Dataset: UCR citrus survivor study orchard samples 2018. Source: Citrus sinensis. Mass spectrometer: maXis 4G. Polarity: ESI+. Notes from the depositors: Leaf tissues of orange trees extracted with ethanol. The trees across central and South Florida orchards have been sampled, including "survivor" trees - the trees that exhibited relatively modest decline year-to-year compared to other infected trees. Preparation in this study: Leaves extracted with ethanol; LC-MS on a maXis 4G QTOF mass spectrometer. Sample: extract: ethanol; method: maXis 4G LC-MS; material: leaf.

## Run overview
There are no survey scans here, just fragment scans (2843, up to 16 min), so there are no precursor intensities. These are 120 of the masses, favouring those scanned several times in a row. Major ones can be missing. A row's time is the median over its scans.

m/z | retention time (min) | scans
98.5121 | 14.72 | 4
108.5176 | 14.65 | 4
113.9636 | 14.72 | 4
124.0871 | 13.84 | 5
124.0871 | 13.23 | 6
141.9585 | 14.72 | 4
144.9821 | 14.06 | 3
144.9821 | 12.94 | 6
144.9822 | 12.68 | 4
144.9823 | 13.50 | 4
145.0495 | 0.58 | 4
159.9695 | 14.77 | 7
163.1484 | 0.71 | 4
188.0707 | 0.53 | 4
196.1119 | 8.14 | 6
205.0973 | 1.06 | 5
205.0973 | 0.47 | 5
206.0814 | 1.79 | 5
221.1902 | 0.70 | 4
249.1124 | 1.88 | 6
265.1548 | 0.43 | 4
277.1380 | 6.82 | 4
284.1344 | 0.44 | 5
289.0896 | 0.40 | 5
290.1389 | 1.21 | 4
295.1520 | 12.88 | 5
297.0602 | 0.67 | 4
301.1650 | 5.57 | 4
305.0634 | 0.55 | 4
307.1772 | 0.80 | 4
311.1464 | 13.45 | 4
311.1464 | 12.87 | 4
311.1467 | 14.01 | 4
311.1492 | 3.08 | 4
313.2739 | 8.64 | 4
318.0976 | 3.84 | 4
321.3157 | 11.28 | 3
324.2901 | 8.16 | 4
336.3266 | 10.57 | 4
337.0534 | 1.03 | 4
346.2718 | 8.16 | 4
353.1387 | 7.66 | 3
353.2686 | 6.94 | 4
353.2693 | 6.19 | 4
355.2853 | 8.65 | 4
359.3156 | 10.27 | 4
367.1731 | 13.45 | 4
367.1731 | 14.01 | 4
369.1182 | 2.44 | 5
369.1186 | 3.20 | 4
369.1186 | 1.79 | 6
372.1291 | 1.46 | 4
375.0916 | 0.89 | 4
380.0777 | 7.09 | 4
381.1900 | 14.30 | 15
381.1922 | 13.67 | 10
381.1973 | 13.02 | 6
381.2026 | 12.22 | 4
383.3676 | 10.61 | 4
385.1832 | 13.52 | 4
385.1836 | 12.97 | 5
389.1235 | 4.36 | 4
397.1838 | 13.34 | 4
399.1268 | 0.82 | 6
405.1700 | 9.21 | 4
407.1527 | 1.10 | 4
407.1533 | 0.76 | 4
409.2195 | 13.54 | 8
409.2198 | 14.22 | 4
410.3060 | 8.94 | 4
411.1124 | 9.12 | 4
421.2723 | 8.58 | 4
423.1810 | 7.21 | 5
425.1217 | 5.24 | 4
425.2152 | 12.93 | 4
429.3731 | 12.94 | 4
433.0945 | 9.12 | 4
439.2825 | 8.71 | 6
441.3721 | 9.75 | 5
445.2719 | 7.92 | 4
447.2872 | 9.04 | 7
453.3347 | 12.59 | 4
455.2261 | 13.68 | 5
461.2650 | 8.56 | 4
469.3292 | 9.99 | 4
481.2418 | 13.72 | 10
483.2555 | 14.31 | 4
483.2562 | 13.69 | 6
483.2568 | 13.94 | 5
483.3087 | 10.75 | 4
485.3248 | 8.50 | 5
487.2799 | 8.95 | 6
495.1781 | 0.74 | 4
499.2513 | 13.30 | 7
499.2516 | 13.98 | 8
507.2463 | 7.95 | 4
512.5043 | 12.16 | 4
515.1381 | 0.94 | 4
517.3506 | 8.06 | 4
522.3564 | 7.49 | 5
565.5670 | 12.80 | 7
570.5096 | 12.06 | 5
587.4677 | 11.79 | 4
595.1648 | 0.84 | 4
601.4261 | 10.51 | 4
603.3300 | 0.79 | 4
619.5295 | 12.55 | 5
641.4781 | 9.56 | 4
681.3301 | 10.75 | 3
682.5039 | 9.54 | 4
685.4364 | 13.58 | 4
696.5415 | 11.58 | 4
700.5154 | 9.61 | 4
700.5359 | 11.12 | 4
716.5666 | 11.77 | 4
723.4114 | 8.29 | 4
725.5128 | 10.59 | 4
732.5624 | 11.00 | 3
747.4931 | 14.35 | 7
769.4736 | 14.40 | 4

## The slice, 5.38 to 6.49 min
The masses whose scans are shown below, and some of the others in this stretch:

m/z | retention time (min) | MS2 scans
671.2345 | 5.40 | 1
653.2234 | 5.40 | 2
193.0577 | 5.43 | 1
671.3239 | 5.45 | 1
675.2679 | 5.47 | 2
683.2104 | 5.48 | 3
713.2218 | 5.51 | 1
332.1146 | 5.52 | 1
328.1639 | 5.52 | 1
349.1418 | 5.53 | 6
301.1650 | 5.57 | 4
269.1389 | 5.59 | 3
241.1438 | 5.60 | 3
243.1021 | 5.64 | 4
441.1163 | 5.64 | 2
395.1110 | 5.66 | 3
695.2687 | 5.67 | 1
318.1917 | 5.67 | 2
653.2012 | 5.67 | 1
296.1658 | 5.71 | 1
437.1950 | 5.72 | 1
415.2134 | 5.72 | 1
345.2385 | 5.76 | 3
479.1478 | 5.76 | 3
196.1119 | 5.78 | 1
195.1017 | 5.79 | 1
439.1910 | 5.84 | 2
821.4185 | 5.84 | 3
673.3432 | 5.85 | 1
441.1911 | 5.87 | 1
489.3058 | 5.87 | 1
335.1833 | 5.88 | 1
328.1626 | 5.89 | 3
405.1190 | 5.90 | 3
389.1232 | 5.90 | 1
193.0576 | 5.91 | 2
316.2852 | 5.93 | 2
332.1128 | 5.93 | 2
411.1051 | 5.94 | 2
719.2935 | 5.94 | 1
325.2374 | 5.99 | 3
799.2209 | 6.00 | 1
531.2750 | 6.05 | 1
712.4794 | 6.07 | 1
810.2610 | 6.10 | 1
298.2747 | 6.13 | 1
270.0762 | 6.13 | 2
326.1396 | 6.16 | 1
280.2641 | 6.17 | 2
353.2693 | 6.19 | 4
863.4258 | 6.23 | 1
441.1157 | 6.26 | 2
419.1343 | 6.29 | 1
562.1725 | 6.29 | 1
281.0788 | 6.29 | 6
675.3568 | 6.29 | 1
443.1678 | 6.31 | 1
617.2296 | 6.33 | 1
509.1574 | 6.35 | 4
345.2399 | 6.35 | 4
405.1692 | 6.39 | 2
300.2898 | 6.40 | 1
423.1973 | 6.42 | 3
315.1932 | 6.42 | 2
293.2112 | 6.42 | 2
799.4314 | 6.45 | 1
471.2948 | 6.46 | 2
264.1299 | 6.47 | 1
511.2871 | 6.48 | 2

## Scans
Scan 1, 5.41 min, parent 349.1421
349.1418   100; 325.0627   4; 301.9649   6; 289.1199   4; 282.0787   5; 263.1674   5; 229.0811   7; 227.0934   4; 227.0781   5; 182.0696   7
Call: Tentative composition C20H22NaO4+. A better scan would help confirm this.

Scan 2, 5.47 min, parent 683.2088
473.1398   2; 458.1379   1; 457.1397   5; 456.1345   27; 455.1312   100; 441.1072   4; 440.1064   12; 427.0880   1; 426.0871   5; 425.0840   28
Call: Ranked ion formulas (unconfirmed): C33H35N2O14+, score 0.27. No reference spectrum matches.

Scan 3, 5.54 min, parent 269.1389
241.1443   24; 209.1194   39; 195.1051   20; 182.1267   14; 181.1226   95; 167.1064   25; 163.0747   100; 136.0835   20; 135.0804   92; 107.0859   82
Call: Ion formula C14H21O5+; adduct and structure open. (p = 1.00).
Assigned peaks:
107.0859 = C8H11+
135.0804 = C9H11O+
163.0747 = C10H11O2+
167.1064 = C10H15O2+
181.1226 = C11H17O2+
241.1443 = C13H21O4+

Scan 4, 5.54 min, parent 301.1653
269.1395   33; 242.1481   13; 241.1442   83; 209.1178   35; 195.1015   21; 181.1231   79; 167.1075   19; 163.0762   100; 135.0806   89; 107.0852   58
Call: C15H25O6+; most likely C15H24O6 as [M+H]+. No structure assigned. (p = 0.97).
Assigned peaks:
107.0852 = C8H11+
135.0806 = C9H11O+
163.0762 = C10H11O2+
167.1075 = C10H15O2+
181.1231 = C11H17O2+
195.1015 = C11H15O3+
209.1178 = C12H17O3+
241.1442 = C13H21O4+
269.1395 = C14H21O5+

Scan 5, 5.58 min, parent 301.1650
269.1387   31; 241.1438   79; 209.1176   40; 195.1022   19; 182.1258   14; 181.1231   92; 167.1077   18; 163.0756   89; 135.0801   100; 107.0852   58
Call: C15H25O6+; most likely C15H24O6 as [M+H]+. No structure assigned. (p = 0.97).
Assigned peaks:
107.0852 = C8H11+
135.0801 = C9H11O+
163.0756 = C10H11O2+
181.1231 = C11H17O2+
195.1022 = C11H15O3+
209.1176 = C12H17O3+
241.1438 = C13H21O4+
269.1387 = C14H21O5+

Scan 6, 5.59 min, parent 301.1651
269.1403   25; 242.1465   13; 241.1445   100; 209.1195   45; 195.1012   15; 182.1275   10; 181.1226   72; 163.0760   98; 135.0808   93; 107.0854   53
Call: C15H25O6+; most likely C15H24O6 as [M+H]+. No structure assigned. (p = 0.97).
Assigned peaks:
107.0854 = C8H11+
135.0808 = C9H11O+
163.0760 = C10H11O2+
181.1226 = C11H17O2+
195.1012 = C11H15O3+
241.1445 = C13H21O4+

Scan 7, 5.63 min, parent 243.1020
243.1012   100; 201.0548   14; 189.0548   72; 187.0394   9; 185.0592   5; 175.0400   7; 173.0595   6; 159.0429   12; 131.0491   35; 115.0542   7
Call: Ion formula C15H15O3+; adduct and structure open. (p = 1.00). Likely class: Coumarins and derivatives.
Assigned peaks:
115.0542 = C9H7+
131.0491 = C9H7O+
173.0595 = C11H9O2+
185.0592 = C12H9O2+
187.0394 = C11H7O3+
189.0548 = C11H9O3+
201.0548 = C12H9O3+
243.1012 = precursor

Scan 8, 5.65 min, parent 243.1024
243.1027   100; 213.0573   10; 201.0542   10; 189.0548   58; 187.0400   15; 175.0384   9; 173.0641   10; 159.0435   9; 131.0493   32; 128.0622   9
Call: Ion formula C15H15O3+; adduct and structure open. (p = 1.00). Likely class: Coumarins and derivatives.
Assigned peaks:
128.0622 = C10H8+•
131.0493 = C9H7O+
159.0435 = C10H7O2+
175.0384 = C10H7O3+
187.0400 = C11H7O3+
189.0548 = C11H9O3+
201.0542 = C12H9O3+
243.1027 = precursor

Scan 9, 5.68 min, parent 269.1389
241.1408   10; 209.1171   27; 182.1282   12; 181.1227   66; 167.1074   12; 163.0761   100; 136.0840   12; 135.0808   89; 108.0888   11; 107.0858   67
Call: Ion formula C14H21O5+; adduct and structure open. (p = 1.00).
Assigned peaks:
107.0858 = C8H11+
135.0808 = C9H11O+
163.0761 = C10H11O2+
167.1074 = C10H15O2+
181.1227 = C11H17O2+
209.1171 = C12H17O3+

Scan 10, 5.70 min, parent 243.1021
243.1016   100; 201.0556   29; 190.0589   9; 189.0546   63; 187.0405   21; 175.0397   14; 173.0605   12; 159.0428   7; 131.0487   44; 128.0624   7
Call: Ion formula C15H15O3+; adduct and structure open. (p = 1.00). Likely class: Coumarins and derivatives.
Assigned peaks:
128.0624 = C10H8+•
131.0487 = C9H7O+
173.0605 = C11H9O2+
175.0397 = C10H7O3+
189.0546 = C11H9O3+
201.0556 = C12H9O3+
243.1016 = precursor

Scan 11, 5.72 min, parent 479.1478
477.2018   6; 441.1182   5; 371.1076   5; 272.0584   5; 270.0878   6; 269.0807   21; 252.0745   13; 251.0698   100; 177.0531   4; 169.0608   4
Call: Ion formula C28H24NaO6+; adduct and structure open. A better scan would help confirm this. (p = 0.91).
Assigned peaks:
251.0698 = C16H11O3+
269.0807 = C16H13O4+
371.1076 = C27H15O2+

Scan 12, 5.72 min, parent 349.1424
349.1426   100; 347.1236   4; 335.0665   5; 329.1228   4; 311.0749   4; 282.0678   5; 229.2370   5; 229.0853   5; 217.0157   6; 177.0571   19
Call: No confident formula. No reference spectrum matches.

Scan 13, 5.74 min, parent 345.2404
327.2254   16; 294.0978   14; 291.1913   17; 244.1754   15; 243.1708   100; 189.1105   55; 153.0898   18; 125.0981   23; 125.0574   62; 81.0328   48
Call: Tentative composition C20H34NaO3+.

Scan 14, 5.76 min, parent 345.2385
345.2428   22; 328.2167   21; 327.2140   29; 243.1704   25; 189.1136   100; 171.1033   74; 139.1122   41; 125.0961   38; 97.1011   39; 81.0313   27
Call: Tentative composition C20H34NaO3+. A better scan would help confirm this.

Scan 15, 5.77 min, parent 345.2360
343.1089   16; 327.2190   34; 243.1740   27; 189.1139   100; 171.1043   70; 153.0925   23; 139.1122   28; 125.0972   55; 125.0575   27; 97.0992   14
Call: Low-mass fragments fit 139.1122 C9H15O+. No confident formula. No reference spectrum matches.

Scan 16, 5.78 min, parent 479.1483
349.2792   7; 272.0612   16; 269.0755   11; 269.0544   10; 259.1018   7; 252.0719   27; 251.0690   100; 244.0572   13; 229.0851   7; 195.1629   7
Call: Ion formula C28H24NaO6+; adduct and structure open. A better scan would help confirm this. (p = 0.91).
Assigned peaks:
229.0851 = C14H13O3+
251.0690 = C14H12NaO3+

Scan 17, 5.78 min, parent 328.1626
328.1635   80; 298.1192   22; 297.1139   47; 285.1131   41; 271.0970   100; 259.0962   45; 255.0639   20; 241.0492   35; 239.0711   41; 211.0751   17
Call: Probably not a sample metabolite as such: calcium adduct ion, CaC15H30NO2S+. (p = 0.56)

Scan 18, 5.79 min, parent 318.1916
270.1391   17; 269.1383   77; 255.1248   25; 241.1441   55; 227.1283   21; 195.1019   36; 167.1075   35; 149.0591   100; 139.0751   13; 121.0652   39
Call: C15H28NO6+; most likely C15H24O6 as [M+NH4]+. No structure assigned. (p = 0.99). Likely class: Carboxylic acids and derivatives.
Assigned peaks:
121.0652 = C8H9O+
139.0751 = C8H11O2+
149.0591 = C9H9O2+
167.1075 = C10H15O2+
227.1283 = C12H19O4+
241.1441 = C13H21O4+
269.1383 = C14H21O5+

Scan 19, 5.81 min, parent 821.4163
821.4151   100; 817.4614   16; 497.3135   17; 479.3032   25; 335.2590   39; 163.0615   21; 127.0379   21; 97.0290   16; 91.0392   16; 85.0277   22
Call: Tentative composition C39H65O18+. A better scan would help confirm this.

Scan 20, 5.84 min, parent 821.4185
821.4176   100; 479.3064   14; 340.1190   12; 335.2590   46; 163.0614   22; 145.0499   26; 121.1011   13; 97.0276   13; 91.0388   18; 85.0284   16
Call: Tentative composition C39H65O18+. A better scan would help confirm this. (p = 0.81).
Assigned peaks:
85.0284 = C4H5O2+
91.0388 = C3H7O3+
97.0276 = C5H5O2+
121.1011 = C9H13+
145.0499 = C6H9O4+
335.2590 = C21H35O3+
821.4176 = precursor
Chance of each structure for C39H64O18 [M+H]+:
CC1(C(=O)O)CCCC2(C)C3CCC4(OC5OC(CO)C(O)C(OC6OC(CO)C(O)C(O)C6O)C5OC5OC(CO)C(O)C(O)C5O)CC3(CCC12)CC4(C)C (0.10)
C=C1CC2(CC)CCC3C(C)(C(=O)OC4OC(CO)C(O)C(O)C4O)CCCC3(C)C2CC1OCC1OC(CO)C(O)C(O)C1OC1OC(CO)C(O)C(O)C1O (0.05)
C=C1CC2(C)CCC3C(C)(C(=O)OC4OC(CO)C(O)C(O)C4O)CCCC3(C)C2CC(OC2OC(CO)C(O)C(O)C2OC2OC(CO)C(O)C(O)C2O)C1C (0.05)
not listed (0.80)

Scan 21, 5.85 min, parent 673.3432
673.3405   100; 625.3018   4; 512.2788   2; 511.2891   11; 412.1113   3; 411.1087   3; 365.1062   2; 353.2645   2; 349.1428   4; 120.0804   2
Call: Losses from the precursor: C6H10O5 to 511.2891. Low-mass fragments fit 120.0804 C8H10N+. No confident formula. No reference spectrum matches.

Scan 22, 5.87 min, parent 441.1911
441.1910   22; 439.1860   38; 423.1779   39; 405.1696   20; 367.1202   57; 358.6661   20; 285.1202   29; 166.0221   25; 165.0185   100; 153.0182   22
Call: Ion formula C25H29O7+; adduct and structure open.

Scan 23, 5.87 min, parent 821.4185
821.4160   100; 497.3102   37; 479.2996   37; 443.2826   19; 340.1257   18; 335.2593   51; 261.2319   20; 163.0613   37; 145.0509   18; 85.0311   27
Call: C39H65O18+; most likely C39H64O18 as [M+H]+. No structure assigned.

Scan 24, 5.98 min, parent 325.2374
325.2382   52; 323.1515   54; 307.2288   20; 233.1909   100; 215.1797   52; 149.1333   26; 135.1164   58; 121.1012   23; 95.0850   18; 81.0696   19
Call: Ion formula C19H33O4+; adduct and structure open. (p = 1.00).
Assigned peaks:
81.0696 = C6H9+
95.0850 = C7H11+
121.1012 = C9H13+
135.1164 = C10H15+
149.1333 = C11H17+
215.1797 = C16H23+
233.1909 = C16H25O+
325.2382 = precursor

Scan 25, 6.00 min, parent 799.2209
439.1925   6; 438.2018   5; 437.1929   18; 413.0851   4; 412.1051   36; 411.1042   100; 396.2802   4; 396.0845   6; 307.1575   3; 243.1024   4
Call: Ion formula C40H40NaO16+; adduct and structure open. (p = 0.98).
Assigned peaks:
243.1024 = C15H15O3+
411.1042 = C20H20NaO8+
437.1929 = C24H30NaO6+

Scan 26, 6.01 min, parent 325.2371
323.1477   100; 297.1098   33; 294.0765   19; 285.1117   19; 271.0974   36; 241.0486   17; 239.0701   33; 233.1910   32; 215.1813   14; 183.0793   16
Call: Tentative composition C19H33O4+. Much of the strong signal is not assigned to this ion.

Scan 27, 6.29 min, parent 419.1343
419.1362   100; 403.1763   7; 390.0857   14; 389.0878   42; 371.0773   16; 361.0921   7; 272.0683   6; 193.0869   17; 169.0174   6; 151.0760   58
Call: Low-mass fragments fit 151.0760 C9H11O2+. No confident formula. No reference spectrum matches.

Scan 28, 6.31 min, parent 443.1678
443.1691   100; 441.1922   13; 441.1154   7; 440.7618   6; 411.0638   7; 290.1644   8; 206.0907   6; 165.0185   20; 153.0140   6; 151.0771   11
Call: Tentative composition C22H28NaO8+.

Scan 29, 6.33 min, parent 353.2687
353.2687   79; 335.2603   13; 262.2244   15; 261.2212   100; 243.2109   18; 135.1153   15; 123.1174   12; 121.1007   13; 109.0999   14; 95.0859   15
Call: Ion formula C21H37O4+; adduct and structure open. (p = 1.00). Likely class: Fatty Acyls.
Assigned peaks:
95.0859 = C7H11+
121.1007 = C9H13+
123.1174 = C9H15+
243.2109 = C18H27+
261.2212 = C18H29O+
353.2687 = precursor

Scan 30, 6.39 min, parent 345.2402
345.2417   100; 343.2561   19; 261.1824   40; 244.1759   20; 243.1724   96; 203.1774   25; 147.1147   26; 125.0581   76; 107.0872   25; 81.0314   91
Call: Tentative composition C20H34NaO3+.

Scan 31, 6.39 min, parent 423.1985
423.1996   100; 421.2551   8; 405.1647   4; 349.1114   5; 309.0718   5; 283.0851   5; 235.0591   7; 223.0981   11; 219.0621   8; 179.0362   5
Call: Tentative composition C20H32NaO8+. A better scan would help confirm this.

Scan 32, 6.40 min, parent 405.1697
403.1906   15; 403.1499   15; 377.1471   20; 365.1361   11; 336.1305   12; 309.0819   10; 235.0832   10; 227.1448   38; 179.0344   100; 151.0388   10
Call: Tentative composition C25H25O5+.

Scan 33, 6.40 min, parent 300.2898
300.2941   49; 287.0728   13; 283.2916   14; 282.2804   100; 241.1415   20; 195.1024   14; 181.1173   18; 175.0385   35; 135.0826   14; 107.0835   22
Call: Ion formula C18H38NO2+; adduct and structure open.

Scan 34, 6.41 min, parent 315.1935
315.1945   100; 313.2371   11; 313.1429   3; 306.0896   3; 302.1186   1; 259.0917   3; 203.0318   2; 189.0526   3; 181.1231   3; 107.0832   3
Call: Ion formula C18H28NaO3+; adduct and structure open. This ion alone may not settle the call.

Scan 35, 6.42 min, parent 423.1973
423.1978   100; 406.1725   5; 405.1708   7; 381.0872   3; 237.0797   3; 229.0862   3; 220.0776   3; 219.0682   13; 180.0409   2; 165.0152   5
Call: Tentative composition C20H32NaO8+. A better scan would help confirm this.

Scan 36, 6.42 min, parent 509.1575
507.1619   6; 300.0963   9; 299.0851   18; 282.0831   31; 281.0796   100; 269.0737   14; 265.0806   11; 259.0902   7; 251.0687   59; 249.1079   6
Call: C29H26NaO7+; most likely C29H26O7 as [M+Na]+. No structure assigned. A better scan would help confirm this. (p = 0.86).
Assigned peaks:
251.0687 = C14H12NaO3+

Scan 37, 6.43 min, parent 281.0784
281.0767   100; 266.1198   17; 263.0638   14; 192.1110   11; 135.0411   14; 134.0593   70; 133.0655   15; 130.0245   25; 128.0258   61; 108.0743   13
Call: No confident formula. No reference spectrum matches.

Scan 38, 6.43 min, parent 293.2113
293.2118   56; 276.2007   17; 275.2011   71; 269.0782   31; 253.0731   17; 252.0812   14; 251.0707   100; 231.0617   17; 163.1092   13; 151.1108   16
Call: Tentative composition C18H29O3+. Much of the strong signal is not assigned to this ion.

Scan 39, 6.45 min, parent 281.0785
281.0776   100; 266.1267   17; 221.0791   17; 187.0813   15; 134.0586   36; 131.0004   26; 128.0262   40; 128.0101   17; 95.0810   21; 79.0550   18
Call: Tentative composition C15H14NaO4+. A better scan would help confirm this.

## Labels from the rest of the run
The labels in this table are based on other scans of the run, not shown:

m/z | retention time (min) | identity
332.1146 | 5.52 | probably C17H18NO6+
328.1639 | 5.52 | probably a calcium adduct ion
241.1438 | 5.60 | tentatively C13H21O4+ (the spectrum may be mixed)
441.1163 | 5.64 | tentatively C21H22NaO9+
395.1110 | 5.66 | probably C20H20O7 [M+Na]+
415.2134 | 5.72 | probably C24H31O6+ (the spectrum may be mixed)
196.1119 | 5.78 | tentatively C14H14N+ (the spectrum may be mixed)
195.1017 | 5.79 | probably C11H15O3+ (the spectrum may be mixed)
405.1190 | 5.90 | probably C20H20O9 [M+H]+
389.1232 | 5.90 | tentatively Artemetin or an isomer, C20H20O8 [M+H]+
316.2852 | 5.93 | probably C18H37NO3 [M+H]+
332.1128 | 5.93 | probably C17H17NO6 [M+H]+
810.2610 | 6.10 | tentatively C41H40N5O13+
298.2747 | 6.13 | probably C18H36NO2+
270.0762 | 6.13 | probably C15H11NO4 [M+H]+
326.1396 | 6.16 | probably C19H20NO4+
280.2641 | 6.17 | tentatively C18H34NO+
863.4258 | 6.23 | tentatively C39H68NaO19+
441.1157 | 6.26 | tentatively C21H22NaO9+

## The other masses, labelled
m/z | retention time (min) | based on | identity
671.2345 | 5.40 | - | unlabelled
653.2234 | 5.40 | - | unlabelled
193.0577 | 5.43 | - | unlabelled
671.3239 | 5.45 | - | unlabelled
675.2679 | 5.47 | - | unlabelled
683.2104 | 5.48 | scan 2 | unlabelled
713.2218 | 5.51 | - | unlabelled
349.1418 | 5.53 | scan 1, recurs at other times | tentatively C20H22NaO4+ (perhaps background, or a peak's tail)
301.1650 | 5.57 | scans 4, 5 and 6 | probably C15H24O6 [M+H]+
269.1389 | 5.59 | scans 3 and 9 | C14H21O5+
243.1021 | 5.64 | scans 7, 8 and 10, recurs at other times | C15H15O3+ (perhaps background, or a peak's tail)
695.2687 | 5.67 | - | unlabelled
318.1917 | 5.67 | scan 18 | probably C15H24O6 [M+NH4]+
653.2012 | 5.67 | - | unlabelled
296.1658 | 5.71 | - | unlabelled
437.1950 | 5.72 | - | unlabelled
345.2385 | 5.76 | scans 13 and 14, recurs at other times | tentatively C20H34NaO3+ (perhaps background, or a peak's tail)
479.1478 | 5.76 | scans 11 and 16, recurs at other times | probably C28H24NaO6+ (perhaps background, or a peak's tail)
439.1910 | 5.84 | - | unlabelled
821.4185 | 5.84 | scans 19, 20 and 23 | probably C39H64O18 [M+H]+
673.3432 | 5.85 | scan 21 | unlabelled
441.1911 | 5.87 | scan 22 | probably C25H29O7+
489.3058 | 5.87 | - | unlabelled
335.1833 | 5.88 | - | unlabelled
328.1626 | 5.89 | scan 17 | probably a calcium adduct ion
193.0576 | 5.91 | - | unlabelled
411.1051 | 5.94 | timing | probably [M+Na]+ of the molecule that gives 389.1232 (tentatively Artemetin or an isomer)
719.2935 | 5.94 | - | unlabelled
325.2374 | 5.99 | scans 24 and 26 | C19H33O4+
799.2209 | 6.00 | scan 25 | C40H40NaO16+
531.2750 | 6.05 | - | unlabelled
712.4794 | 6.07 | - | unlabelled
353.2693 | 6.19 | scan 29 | C21H37O4+
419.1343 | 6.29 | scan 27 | unlabelled
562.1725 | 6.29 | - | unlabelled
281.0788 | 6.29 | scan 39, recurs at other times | tentatively C15H14NaO4+ (perhaps background, or a peak's tail)
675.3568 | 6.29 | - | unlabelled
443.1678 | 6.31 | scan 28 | tentatively C22H28NaO8+
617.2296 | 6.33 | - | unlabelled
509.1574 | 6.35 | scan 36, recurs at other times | probably C29H26O7 [M+Na]+ (perhaps background, or a peak's tail)
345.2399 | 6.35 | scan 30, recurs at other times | tentatively C20H34NaO3+ (perhaps background, or a peak's tail)
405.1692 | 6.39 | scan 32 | tentatively C25H25O5+
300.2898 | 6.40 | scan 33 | probably C18H38NO2+
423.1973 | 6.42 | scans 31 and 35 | tentatively C20H32NaO8+
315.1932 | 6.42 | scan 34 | probably C18H28NaO3+
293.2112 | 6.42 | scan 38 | tentatively C18H29O3+ (the spectrum may be mixed)
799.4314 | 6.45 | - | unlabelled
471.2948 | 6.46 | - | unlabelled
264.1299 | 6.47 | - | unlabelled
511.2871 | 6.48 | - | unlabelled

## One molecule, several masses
- At 5.90 min, 2 masses probably come from one molecule, tentatively Artemetin or an isomer (C20H20O8): 389.1232 [M+H]+ and 411.1051 [M+Na]+.